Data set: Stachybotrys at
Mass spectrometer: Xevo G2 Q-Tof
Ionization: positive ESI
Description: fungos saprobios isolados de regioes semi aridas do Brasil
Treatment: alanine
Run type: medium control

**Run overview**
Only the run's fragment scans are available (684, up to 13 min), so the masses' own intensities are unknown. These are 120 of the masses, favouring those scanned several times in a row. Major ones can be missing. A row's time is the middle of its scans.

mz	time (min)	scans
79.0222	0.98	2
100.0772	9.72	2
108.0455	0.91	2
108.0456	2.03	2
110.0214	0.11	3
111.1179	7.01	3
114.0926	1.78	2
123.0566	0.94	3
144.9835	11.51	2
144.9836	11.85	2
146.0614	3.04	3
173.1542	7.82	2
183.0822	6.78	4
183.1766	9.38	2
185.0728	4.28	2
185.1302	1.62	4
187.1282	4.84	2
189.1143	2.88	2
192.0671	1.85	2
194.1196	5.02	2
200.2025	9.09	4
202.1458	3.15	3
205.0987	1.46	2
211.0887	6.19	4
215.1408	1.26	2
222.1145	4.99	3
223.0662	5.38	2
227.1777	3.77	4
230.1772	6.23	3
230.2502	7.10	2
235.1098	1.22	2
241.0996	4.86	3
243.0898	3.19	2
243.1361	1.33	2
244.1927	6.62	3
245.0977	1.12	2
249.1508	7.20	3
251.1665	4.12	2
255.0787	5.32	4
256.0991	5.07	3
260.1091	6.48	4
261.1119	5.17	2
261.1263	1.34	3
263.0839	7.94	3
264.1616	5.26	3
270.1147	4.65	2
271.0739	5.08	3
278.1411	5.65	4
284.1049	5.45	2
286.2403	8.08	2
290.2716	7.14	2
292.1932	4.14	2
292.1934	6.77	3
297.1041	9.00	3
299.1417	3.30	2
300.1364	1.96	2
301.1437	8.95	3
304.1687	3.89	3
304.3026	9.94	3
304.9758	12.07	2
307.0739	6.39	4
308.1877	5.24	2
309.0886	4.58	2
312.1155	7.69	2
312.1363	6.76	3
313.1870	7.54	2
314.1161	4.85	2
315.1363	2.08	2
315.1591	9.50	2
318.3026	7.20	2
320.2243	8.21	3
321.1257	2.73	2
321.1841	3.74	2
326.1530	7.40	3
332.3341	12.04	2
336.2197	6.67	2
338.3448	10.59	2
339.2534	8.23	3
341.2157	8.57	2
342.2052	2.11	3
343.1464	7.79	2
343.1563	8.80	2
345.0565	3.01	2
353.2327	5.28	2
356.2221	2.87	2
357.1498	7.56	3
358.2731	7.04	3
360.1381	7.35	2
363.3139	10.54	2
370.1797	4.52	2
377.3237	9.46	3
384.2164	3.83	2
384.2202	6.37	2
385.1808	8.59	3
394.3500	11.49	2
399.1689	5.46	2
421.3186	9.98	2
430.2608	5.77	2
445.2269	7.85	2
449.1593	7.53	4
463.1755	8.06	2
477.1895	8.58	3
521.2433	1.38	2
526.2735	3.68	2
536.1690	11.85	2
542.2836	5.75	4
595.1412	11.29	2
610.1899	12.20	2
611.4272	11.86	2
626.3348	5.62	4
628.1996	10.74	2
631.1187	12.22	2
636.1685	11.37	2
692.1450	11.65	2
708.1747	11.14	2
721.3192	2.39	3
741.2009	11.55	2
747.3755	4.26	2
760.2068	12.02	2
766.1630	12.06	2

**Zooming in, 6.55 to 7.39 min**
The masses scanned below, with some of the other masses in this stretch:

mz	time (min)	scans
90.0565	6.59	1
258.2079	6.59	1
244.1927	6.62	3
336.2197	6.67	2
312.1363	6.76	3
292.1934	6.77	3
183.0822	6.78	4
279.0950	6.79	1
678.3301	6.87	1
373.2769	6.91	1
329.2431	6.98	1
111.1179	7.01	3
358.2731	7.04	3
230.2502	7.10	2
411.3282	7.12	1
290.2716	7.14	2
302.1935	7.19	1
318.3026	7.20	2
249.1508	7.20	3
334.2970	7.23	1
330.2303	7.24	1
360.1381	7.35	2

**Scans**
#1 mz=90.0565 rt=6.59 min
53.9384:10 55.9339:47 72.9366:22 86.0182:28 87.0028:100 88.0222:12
Ion formula C3H8NO2+; adduct and structure open. Some main peaks are unassigned, so the spectrum may be mixed.

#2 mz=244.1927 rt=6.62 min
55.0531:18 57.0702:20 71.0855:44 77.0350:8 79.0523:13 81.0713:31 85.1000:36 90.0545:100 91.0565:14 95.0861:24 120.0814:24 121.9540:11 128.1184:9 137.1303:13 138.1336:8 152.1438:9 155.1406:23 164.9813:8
[M+H]+ of C13H25NO3; a weak lead is N-Undecanoylglycine, CCCCCCCCCCC(=O)NCC(=O)O or something close to it. (p = 0.54). Class: Carboxylic acids and derivatives.
Annotated peaks: m/z 152.1438 C10H18N+ (C3H8O3 lost); m/z 120.0814 C8H10N+; m/z 95.0861 C7H11+; m/z 90.0545 C3H8NO2+; m/z 85.1000 C6H13+; m/z 71.0855 C5H11+; m/z 57.0702 C4H9+; m/z 55.0531 C4H7+

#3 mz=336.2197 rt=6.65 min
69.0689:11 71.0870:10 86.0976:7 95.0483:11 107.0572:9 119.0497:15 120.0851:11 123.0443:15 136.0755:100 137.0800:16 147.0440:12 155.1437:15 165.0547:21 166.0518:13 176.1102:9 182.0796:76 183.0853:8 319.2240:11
Likely formula C19H29NO4 ([M+H]+, ion C19H30NO4+). (p = 0.99).
Annotated peaks: m/z 182.0796 C9H12NO3+; m/z 165.0547 C9H9O3+; m/z 147.0440 C9H7O2+; m/z 136.0755 C8H10NO+; m/z 123.0443 C7H7O2+; m/z 119.0497 C8H7O+; m/z 95.0483 C6H7O+; m/z 69.0689 C5H9+

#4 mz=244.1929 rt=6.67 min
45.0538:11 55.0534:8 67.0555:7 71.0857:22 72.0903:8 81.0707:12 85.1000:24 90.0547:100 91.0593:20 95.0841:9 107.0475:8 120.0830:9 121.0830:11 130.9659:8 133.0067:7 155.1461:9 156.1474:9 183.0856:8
[M+H]+ of C13H25NO3; a weak lead is Ala-C10:0, CCCCCCCCCC(=O)NC(C)C(=O)O or something close to it. (p = 0.58).
Structure candidates for C13H25NO3 [M+H]+, most likely first: Ala-C10:0, CCCCCCCCCC(=O)NC(C)C(=O)O, p=43%; other, p=57%
Annotated peaks: m/z 95.0841 C7H11+; m/z 90.0547 C3H8NO2+; m/z 85.1000 C6H13+; m/z 81.0707 C6H9+; m/z 71.0857 C5H11+; m/z 55.0534 C4H7+

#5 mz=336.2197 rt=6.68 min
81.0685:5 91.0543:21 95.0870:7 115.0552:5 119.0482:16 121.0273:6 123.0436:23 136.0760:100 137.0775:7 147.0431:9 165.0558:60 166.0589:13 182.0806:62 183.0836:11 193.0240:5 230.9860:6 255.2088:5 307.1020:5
Level 3: C19H29NO4 | [M+H]+ | C10:0 N-Acyl Tyrosine or isomer | CCCCCCCCCC(=O)NC(Cc1ccc(O)cc1)C(=O)O.
Annotated peaks: m/z 182.0806 C9H12NO3+; m/z 165.0558 C12H7N+•; m/z 147.0431 C9H7O2+; m/z 136.0760 C8H10NO+; m/z 123.0436 C7H7O2+; m/z 119.0482 C8H7O+; m/z 91.0543 C7H7+; m/z 81.0685 C6H9+

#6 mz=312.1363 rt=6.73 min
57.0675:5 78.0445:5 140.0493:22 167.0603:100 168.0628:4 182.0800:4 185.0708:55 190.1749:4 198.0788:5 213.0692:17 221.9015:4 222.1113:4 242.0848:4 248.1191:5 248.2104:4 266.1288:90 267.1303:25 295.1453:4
[M+H]+ of C17H17N3O3; best candidate, uncertain: CC(C)C(NC(=O)c1cc2c(cn1)[nH]c1ccccc12)C(=O)O. (p = 0.54).
Structure candidates for C17H17N3O3 [M+H]+, most likely first: CC(C)C(NC(=O)c1cc2c(cn1)[nH]c1ccccc12)C(=O)O, p=54%; CC(C)C(NC(=O)c1nccc2c1[nH]c1ccccc12)C(=O)O (in silico), p=5%; other, p=41%
Annotated peaks: m/z 266.1288 C16H16N3O+ (CH2O2 lost); m/z 248.1191 C16H14N3+ (CH2O2 + H2O lost); m/z 185.0708 C11H9N2O+; m/z 182.0800 C9H12NO3+; m/z 167.0603 C11H7N2+; m/z 140.0493 C10H6N+

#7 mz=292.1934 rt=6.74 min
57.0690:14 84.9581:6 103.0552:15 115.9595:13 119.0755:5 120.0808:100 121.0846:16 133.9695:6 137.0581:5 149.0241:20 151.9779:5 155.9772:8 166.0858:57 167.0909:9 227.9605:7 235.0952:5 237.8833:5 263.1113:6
Likely Phe-C8:0, CCCCCCCC(=O)NC(Cc1ccccc1)C(=O)O or a close isomer (C17H25NO3, [M+H]+). (p = 0.75).
Structure candidates for C17H25NO3 [M+H]+, most likely first: Phe-C8:0, CCCCCCCC(=O)NC(Cc1ccccc1)C(=O)O, p=41%; 2-[(3-ethyl-4-methylpentanoyl)amino]-3-phenylpropanoic acid, CCC(CC(=O)NC(Cc1ccccc1)C(=O)O)C(C)C, p=3%; other, p=56%
Annotated peaks: m/z 166.0858 C9H12NO2+; m/z 120.0808 C8H10N+; m/z 57.0690 C4H9+

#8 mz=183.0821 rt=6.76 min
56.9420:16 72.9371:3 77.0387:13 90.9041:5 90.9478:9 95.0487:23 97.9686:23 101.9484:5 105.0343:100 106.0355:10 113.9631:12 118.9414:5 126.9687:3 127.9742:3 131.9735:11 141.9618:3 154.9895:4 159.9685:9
[M+H]+ of C13H10O; best candidate, uncertain: Benzophenone, O=C(c1ccccc1)c1ccccc1. A better scan would help confirm this. (p = 0.53).
Structure candidates for C13H10O [M+H]+, most likely first: Benzophenone, O=C(c1ccccc1)c1ccccc1, p=53%; cyclohexa-1,3,4-trien-1-yl(phenyl)methanone, O=C(C1=CC=C=CC1)c1ccccc1, p=3%; other, p=44%
Annotated peaks: m/z 105.0343 C7H5O+ (C6H6 lost); m/z 95.0487 C6H7O+ (C7H4 lost); m/z 77.0387 C6H5+

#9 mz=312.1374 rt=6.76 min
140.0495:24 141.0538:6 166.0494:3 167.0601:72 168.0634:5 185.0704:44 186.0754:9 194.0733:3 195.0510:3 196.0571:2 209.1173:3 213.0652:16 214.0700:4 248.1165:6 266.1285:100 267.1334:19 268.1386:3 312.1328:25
[M+H]+ of C17H17N3O3; best candidate, uncertain: CC(C)C(NC(=O)c1cc2c(cn1)[nH]c1ccccc12)C(=O)O. (p = 0.56).
Structure candidates for C17H17N3O3 [M+H]+, most likely first: CC(C)C(NC(=O)c1cc2c(cn1)[nH]c1ccccc12)C(=O)O, p=56%; CC(C)C(NC(=O)c1nccc2c1[nH]c1ccccc12)C(=O)O (in silico), p=5%; other, p=39%
Annotated peaks: m/z 312.1328 C17H18N3O3+ precursor; m/z 266.1285 C16H16N3O+ (CH2O2 lost); m/z 248.1165 C16H14N3+ (CH2O2 + H2O lost); m/z 213.0652 C12H9N2O2+ (C5H9NO lost); m/z 185.0704 C11H9N2O+; m/z 167.0601 C11H7N2+; m/z 140.0495 C10H6N+

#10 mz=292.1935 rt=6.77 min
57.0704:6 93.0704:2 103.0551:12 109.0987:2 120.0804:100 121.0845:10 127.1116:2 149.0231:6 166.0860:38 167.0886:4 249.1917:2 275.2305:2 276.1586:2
[M+H]+ of C17H25NO3; best candidate, uncertain: Phe-C8:0, CCCCCCCC(=O)NC(Cc1ccccc1)C(=O)O. (p = 0.59). Class: Carboxylic acids and derivatives.
Structure candidates for C17H25NO3 [M+H]+, most likely first: Phe-C8:0, CCCCCCCC(=O)NC(Cc1ccccc1)C(=O)O, p=59%; other, p=41%
Annotated peaks: m/z 166.0860 C9H12NO2+; m/z 149.0231 C8H5O3+; m/z 120.0804 C8H10N+; m/z 57.0704 C4H9+

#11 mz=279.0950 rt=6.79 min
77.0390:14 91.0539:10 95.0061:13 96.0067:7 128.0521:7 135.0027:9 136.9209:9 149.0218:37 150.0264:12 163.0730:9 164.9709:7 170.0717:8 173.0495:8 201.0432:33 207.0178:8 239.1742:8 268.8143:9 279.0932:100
Best ion formula, uncertain: C18H16OP+.

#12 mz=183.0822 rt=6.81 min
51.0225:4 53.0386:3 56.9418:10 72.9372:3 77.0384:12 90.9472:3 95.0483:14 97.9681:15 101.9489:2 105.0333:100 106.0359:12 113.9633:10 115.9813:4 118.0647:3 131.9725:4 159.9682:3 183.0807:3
Likely Benzophenone, O=C(c1ccccc1)c1ccccc1 (C13H10O, [M+H]+). (p = 0.88). Class: Benzene and substituted derivatives.
Structure candidates for C13H10O [M+H]+, most likely first: Benzophenone, O=C(c1ccccc1)c1ccccc1, p=88%; other, p=12%
Annotated peaks: m/z 183.0807 C13H11O+ precursor; m/z 105.0333 C7H5O+ benzoyl; m/z 95.0483 C6H7O+ (C7H4 lost); m/z 77.0384 C6H5+ phenyl

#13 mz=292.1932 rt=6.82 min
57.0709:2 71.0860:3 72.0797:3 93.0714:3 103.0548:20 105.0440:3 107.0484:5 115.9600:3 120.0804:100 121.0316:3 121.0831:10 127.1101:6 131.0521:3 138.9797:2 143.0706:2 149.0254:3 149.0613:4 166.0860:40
Formula C17H25NO3, ion [M+H]+. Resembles Phe-C8:0 (CCCCCCCC(=O)NC(Cc1ccccc1)C(=O)O) but not peak for peak; possibly an isomer.
Annotated peaks: m/z 166.0860 C9H12NO2+; m/z 120.0804 C8H10N+; m/z 107.0484 C7H7O+; m/z 103.0548 C8H7+

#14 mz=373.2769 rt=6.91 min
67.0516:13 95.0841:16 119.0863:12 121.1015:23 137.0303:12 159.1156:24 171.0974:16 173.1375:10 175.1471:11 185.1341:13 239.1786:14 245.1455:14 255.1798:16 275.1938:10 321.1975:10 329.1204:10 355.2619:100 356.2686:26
Ion formula C24H37O3+; adduct and structure open. (p = 0.97).
Annotated peaks: m/z 356.2686 C24H36O2+•; m/z 355.2619 C24H35O2+ (H2O lost); m/z 239.1786 C18H23+; m/z 175.1471 C13H19+; m/z 159.1156 C12H15+; m/z 121.1015 C9H13+; m/z 119.0863 C9H11+; m/z 95.0841 C7H11+

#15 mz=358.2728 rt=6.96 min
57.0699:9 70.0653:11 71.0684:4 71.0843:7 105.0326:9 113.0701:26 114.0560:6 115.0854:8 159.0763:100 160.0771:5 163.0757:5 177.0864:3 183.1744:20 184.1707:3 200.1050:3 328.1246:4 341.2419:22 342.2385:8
Likely formula C18H35N3O4 ([M+H]+, ion C18H36N3O4+). (p = 0.92). Class: Carboxylic acids and derivatives.
Structure candidates for C18H35N3O4 [M+H]+, most likely first: Citrulline-C12:0, CCCCCCCCCCCC(=O)NC(CCCNC(N)=O)C(=O)O (in silico), p=13%; other, p=87%
Annotated peaks: m/z 342.2385 C17H32N3O4+ (CH4 lost); m/z 341.2419 C18H33N2O4+ (NH3 lost); m/z 183.1744 C12H23O+; m/z 163.0757 C10H11O2+; m/z 159.0763 C6H11N2O3+; m/z 115.0854 C5H11N2O+; m/z 113.0701 C5H9N2O+; m/z 105.0326 C7H5O+; m/z 71.0843 C5H11+; m/z 70.0653 C4H8N+; m/z 57.0699 C4H9+

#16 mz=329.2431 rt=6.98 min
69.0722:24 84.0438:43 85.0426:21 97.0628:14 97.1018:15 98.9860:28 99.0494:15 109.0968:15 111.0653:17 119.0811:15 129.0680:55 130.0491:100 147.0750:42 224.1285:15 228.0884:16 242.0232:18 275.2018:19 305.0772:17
Fragments with one fitting formula: 147.0750 C5H11N2O3+, 130.0491 C5H8NO3+, 111.0653 C4H7N4+, 97.1018 C7H13+, 84.0438 C4H6NO+. Commonly read as 84.0438 (glutamate or glutamine fragment), though other structures fit. No confident formula. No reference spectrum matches.

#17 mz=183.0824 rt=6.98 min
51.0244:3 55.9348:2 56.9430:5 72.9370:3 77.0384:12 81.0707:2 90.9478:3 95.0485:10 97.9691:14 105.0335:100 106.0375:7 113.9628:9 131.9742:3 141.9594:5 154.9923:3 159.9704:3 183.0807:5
Likely Benzophenone, O=C(c1ccccc1)c1ccccc1 (C13H10O, [M+H]+). (p = 0.89).
Structure candidates for C13H10O [M+H]+, most likely first: Benzophenone, O=C(c1ccccc1)c1ccccc1, p=89%; other, p=11%
Annotated peaks: m/z 183.0807 C13H11O+ precursor; m/z 105.0335 C7H5O+ benzoyl; m/z 95.0485 C6H7O+ (C7H4 lost); m/z 77.0384 C6H5+ phenyl

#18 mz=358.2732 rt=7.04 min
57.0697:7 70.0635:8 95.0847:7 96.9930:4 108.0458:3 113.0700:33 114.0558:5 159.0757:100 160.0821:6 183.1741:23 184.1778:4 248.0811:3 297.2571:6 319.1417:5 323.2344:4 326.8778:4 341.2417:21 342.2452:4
[M+H]+ of C18H35N3O4; a weak lead is Citrulline-C12:0, CCCCCCCCCCCC(=O)NC(CCCNC(N)=O)C(=O)O or something close to it. The candidate was generated in silico. (p = 0.88). Class: Carboxylic acids and derivatives.
Annotated peaks: m/z 341.2417 C18H33N2O4+ (NH3 lost); m/z 183.1741 C12H23O+; m/z 159.0757 C6H11N2O3+; m/z 113.0700 C5H9N2O+; m/z 95.0847 C7H11+; m/z 57.0697 C4H9+

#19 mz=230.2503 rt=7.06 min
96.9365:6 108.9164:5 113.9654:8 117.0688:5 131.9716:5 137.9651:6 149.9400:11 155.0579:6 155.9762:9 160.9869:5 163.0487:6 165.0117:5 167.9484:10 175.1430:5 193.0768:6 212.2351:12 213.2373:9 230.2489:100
Best ion formula, uncertain: C14H32NO+.

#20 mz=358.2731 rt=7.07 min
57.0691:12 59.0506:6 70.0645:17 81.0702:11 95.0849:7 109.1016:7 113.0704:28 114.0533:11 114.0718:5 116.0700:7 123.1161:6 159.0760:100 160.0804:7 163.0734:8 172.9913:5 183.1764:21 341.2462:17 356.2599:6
[M+H]+ of C18H35N3O4; a weak lead is Citrulline-C12:0, CCCCCCCCCCCC(=O)NC(CCCNC(N)=O)C(=O)O or something close to it. The candidate was generated in silico. (p = 0.86).
Annotated peaks: m/z 159.0760 C6H11N2O3+; m/z 123.1161 C9H15+; m/z 116.0700 C5H10NO2+; m/z 113.0704 C5H9N2O+; m/z 109.1016 C8H13+; m/z 95.0849 C7H11+; m/z 81.0702 C6H9+; m/z 70.0645 C4H8N+; m/z 57.0691 C4H9+

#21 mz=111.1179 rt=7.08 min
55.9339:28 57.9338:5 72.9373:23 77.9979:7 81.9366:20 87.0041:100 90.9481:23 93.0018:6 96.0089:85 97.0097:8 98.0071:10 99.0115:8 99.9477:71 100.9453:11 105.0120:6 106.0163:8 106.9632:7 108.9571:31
Best ion formula, uncertain: C8H15+. This spectrum alone may not be enough to confirm it. Some main peaks are unassigned, so the spectrum may be mixed.

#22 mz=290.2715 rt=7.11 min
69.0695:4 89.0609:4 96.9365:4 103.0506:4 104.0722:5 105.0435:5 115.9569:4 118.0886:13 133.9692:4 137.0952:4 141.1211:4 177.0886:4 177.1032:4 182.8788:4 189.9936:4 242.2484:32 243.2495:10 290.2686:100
Best ion formula, uncertain: C16H36NO3+.

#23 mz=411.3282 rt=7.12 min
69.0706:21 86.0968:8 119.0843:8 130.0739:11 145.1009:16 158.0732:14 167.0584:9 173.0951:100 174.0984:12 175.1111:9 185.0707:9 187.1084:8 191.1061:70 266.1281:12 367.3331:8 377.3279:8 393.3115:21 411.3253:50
Ion formula C28H43O2+; adduct and structure open. (p = 0.98).
Annotated peaks: m/z 411.3253 C28H43O2+ precursor; m/z 393.3115 C28H41O+ (H2O lost); m/z 367.3331 C27H43+ (CO2 lost); m/z 191.1061 C12H15O2+; m/z 175.1111 C12H15O+; m/z 173.0951 C12H13O+; m/z 158.0732 C11H10O+•; m/z 145.1009 C11H13+; m/z 119.0843 C9H11+; m/z 69.0706 C5H9+

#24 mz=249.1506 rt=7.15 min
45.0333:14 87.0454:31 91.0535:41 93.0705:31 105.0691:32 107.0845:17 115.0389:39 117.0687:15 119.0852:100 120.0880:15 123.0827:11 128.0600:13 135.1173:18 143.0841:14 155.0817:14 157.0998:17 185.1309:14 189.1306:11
Ion formula C15H21O3+; adduct and structure open. (p = 1.00).
Annotated peaks: m/z 185.1309 C14H17+ (CH2O2 + H2O lost); m/z 157.0998 C12H13+ (C3H8O3 lost); m/z 143.0841 C11H11+; m/z 135.1173 C10H15+; m/z 119.0852 C9H11+; m/z 117.0687 C9H9+; m/z 115.0389 C5H7O3+; m/z 107.0845 C8H11+; m/z 105.0691 C8H9+; m/z 93.0705 C7H9+; m/z 91.0535 C7H7+; m/z 45.0333 C2H5O+

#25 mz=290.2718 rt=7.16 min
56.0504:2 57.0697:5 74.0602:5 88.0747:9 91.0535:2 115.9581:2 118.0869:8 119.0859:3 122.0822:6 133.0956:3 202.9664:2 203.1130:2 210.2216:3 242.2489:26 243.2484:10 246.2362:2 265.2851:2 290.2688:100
Best ion formula, uncertain: C16H36NO3+.

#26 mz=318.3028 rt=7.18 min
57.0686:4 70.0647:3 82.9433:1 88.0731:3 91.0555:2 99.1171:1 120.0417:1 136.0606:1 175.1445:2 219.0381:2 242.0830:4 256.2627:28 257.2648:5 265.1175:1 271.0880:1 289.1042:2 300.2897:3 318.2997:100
Ion formula C18H40NO3+; adduct and structure open. (p = 0.97).
Annotated peaks: m/z 318.2997 C18H40NO3+ precursor; m/z 300.2897 C18H38NO2+ (H2O lost); m/z 256.2627 C16H34NO+ (C2H6O2 lost); m/z 99.1171 C7H15+; m/z 70.0647 C4H8N+; m/z 57.0686 C4H9+

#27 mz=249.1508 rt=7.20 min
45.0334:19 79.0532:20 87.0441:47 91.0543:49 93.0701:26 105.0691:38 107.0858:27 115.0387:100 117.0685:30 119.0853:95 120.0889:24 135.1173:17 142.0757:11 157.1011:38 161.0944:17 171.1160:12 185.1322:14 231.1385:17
Ion formula C15H21O3+; adduct and structure open. (p = 1.00).
Annotated peaks: m/z 231.1385 C15H19O2+ (H2O lost); m/z 185.1322 C14H17+ (CH2O2 + H2O lost); m/z 171.1160 C13H15+ (C2H6O3 lost); m/z 157.1011 C12H13+ (C3H8O3 lost); m/z 135.1173 C10H15+; m/z 119.0853 C9H11+; m/z 117.0685 C9H9+; m/z 115.0387 C5H7O3+; m/z 107.0858 C8H11+; m/z 105.0691 C8H9+; m/z 93.0701 C7H9+; m/z 91.0543 C7H7+; m/z 87.0441 C4H7O2+; m/z 79.0532 C6H7+; m/z 45.0334 C2H5O+

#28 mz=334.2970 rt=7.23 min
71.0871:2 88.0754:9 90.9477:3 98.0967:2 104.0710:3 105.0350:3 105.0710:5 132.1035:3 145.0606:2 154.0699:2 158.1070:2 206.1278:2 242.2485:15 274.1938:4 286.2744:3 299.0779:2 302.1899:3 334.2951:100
Fragments with one fitting formula: 104.0710 C4H10NO2+, 98.0967 C6H12N+, 88.0754 C4H10NO+. No confident formula. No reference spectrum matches.

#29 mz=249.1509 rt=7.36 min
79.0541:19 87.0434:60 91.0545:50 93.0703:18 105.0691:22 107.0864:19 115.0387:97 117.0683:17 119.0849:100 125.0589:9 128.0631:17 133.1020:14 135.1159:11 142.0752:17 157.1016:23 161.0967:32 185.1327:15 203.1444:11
Ion formula C15H21O3+; adduct and structure open. (p = 1.00).
Annotated peaks: m/z 185.1327 C14H17+ (CH2O2 + H2O lost); m/z 157.1016 C12H13+ (C3H8O3 lost); m/z 135.1159 C10H15+; m/z 125.0589 C7H9O2+; m/z 119.0849 C9H11+; m/z 115.0387 C5H7O3+; m/z 105.0691 C8H9+; m/z 93.0703 C7H9+; m/z 91.0545 C7H7+; m/z 87.0434 C4H7O2+; m/z 79.0541 C6H7+

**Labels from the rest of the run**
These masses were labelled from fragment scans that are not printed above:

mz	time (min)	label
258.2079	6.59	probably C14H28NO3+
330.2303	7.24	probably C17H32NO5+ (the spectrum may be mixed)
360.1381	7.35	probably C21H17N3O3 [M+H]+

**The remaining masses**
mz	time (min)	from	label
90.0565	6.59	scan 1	probably C3H8NO2+ (the spectrum may be mixed)
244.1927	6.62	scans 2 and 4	tentatively N-Undecanoylglycine or an isomer, C13H25NO3 [M+H]+
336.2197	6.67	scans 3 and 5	tentatively C10:0 N-Acyl Tyrosine or an isomer, C19H29NO4 [M+H]+
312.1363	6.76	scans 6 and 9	tentatively CC(C)C(NC(=O)c1cc2c(cn1)[nH]c1ccccc12)C(=O)O, C17H17N3O3 [M+H]+
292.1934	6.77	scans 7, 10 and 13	likely Phe-C8:0 or an isomer, C17H25NO3 [M+H]+
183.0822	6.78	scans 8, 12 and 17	likely Benzophenone, C13H10O [M+H]+, usually a lab contaminant
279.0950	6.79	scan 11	tentatively C18H16OP+
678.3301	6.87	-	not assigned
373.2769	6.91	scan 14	C24H37O3+
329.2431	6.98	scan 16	not assigned
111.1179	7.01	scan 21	tentatively C8H15+ (the spectrum may be mixed)
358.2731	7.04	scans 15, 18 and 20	tentatively Citrulline-C12:0 or an isomer, C18H35N3O4 [M+H]+
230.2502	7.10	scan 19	tentatively C14H32NO+
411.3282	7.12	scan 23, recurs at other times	C28H43O2+ (perhaps background, or a peak's tail)
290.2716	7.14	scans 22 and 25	tentatively C16H36NO3+
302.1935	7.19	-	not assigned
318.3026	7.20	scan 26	C18H40NO3+
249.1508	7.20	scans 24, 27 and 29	C15H21O3+
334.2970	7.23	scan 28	not assigned